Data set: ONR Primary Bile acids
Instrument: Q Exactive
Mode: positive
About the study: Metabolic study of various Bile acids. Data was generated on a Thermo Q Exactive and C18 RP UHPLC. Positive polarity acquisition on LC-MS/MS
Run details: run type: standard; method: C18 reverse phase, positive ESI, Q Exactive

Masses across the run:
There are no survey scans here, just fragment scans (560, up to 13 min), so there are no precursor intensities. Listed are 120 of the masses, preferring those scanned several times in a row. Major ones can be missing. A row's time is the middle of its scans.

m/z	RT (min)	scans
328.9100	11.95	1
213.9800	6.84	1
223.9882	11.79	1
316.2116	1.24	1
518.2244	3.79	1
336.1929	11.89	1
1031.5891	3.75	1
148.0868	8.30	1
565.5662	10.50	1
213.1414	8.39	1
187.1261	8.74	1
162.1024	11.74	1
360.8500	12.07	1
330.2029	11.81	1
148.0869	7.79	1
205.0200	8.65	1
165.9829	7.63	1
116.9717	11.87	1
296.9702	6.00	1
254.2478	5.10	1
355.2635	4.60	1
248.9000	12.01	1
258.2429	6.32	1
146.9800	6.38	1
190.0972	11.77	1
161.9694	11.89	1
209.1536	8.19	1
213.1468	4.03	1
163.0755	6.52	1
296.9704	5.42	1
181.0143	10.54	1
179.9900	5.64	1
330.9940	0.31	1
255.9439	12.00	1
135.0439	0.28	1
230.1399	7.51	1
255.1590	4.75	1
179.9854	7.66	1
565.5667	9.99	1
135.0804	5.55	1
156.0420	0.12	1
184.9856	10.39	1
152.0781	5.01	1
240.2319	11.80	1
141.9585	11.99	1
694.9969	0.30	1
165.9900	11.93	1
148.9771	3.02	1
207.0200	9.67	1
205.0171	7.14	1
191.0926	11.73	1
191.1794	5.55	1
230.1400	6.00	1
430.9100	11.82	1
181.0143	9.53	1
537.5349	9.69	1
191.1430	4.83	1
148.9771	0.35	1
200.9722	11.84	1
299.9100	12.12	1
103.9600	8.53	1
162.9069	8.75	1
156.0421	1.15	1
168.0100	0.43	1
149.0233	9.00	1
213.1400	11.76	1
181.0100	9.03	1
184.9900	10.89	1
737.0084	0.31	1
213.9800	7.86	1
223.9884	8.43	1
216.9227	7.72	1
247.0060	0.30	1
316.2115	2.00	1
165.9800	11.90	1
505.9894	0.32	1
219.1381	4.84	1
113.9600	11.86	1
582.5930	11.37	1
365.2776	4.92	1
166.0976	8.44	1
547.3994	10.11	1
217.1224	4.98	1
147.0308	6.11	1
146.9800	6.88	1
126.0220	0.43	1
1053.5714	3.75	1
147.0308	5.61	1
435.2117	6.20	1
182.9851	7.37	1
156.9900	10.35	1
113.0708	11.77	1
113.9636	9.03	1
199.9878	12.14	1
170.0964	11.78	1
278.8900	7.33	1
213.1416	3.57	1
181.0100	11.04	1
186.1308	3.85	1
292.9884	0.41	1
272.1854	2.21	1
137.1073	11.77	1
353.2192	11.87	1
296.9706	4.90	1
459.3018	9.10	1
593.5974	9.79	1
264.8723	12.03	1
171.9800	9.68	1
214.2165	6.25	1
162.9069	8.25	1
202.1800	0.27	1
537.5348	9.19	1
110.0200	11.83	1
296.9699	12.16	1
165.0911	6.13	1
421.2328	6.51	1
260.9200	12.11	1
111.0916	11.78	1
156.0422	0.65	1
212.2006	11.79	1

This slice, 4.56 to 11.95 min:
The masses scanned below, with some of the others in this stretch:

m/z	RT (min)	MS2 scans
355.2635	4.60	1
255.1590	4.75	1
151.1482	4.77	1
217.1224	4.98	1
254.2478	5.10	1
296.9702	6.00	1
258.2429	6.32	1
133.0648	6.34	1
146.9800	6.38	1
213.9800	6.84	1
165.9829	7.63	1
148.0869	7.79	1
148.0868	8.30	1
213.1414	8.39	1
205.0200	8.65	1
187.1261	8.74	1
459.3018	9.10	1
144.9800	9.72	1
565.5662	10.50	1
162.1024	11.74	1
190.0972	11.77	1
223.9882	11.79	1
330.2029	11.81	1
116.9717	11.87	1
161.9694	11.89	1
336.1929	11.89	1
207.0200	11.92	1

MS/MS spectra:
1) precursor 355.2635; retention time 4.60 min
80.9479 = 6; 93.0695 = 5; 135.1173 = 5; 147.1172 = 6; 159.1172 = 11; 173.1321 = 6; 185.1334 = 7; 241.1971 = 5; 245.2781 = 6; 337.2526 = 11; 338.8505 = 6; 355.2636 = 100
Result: Peaks explained: 337.2526 C24H33O+, 159.1172 C12H15+. Composition C24H35O2+; not identified further.
Ranked candidates:
- 14% C=CC=C(C)C1CCC2C3CC(=O)C4CC(=O)CCC4(C)C3CCC12C as [M+H]+
- 5% C=C1CCCOC12CCC1C3CCC4=CC(=O)CCC4C3CCC12CC as [M+H]+
- 5% CC1(C2CCC3C4CC=C5CC(O)CCC5(C)C4CCC32C)CCC(=O)O1 as [M+H-H2O]+
- 76% other

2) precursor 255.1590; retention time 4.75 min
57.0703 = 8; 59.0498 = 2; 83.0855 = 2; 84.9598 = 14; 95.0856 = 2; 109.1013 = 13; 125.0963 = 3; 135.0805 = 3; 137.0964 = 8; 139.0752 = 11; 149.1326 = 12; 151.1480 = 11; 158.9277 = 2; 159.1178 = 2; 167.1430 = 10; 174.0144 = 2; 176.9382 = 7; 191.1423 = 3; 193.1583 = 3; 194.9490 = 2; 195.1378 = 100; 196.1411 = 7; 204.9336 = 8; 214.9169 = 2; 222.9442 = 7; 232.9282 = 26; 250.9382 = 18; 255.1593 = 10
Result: Fragment formulas: 195.1378 C12H19O2+, 109.1013 C8H13+. C14H23O4+; most likely C14H22O4 as [M+H]+. No structure assigned.

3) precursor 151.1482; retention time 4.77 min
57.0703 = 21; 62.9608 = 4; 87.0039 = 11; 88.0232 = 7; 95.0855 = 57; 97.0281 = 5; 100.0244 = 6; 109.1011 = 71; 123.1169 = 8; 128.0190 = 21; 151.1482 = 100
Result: Composition C11H19+; not identified further.

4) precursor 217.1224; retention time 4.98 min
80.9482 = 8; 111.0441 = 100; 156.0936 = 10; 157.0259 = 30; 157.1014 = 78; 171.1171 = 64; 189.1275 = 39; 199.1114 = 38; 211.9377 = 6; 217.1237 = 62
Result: Composition C14H17O2+; not identified further.

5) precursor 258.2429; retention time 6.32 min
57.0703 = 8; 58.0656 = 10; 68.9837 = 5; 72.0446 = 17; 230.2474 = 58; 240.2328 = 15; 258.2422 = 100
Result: Composition C15H32NO2+; not identified further.

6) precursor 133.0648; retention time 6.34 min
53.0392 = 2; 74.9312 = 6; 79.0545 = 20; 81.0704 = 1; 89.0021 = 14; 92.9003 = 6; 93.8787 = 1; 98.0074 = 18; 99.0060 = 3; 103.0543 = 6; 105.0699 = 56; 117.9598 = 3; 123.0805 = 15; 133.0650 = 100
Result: Composition C9H9O+; not identified further. Likely class: Benzene and substituted derivatives.

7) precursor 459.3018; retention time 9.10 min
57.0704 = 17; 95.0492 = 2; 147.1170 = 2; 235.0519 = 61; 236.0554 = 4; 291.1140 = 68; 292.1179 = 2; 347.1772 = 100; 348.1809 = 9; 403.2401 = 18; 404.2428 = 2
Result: C28H44O3P+; most likely C28H43O3P as [M+H]+. No structure assigned. Likely class: Benzene and substituted derivatives.
Ranked candidates for C28H43O3P [M+H]+:
- 49% bis(2,4-ditert-butylphenyl) hydrogen phosphite, CC(C)(C)c1ccc(OP(O)Oc2ccc(C(C)(C)C)cc2C(C)(C)C)c(C(C)(C)C)c1
- 3% bis(3,5-ditert-butylphenyl) hydrogen phosphite, CC(C)(C)c1cc(OP(O)Oc2cc(C(C)(C)C)cc(C(C)(C)C)c2)cc(C(C)(C)C)c1
- 3% bis(3,4-ditert-butylphenyl) hydrogen phosphite, CC(C)(C)c1ccc(OP(O)Oc2ccc(C(C)(C)C)c(C(C)(C)C)c2)cc1C(C)(C)C
- 45% other

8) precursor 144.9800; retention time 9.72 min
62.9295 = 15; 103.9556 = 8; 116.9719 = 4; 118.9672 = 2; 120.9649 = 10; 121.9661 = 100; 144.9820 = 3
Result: Likely inorganic or metal-containing ion.

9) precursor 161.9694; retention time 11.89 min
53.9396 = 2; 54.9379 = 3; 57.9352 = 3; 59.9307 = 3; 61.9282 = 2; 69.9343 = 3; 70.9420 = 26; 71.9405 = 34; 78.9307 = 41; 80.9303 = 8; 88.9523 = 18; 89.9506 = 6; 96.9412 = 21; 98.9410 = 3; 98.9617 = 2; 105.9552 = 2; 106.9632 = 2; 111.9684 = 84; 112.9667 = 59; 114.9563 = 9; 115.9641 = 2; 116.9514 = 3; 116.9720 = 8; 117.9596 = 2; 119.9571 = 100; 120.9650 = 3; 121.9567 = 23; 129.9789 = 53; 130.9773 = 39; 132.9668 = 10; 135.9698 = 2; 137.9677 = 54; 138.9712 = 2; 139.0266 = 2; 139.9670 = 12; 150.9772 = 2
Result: Likely inorganic or metal-containing ion.

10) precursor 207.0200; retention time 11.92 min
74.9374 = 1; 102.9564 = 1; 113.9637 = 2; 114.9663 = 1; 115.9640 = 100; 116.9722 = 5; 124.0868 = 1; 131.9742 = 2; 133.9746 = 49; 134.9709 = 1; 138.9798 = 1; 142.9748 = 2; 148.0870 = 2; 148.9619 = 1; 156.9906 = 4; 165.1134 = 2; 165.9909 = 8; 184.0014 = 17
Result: Likely inorganic or metal-containing ion. This scan alone may not settle the call.

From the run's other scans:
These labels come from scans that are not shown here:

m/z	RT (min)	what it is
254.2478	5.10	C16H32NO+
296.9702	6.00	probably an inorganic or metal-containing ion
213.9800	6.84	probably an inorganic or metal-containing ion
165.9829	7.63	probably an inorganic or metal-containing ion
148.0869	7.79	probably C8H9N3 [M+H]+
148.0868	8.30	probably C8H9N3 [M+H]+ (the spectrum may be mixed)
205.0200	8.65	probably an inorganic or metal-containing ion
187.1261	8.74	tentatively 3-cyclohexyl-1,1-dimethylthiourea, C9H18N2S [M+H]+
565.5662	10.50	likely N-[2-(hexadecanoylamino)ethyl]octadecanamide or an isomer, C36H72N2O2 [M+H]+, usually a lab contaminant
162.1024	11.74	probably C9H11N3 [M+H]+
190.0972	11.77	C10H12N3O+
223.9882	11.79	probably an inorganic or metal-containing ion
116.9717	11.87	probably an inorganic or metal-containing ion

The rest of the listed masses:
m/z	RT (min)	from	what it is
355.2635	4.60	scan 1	C24H35O2+
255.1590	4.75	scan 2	probably C14H22O4 [M+H]+
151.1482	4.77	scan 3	C11H19+
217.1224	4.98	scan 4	C14H17O2+
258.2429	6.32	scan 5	C15H32NO2+
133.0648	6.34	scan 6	C9H9O+
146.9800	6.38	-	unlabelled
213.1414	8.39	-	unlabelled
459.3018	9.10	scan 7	probably C28H43O3P [M+H]+
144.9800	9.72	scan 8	probably an inorganic or metal-containing ion
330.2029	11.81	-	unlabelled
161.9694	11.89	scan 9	probably an inorganic or metal-containing ion
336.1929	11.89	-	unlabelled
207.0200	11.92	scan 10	probably an inorganic or metal-containing ion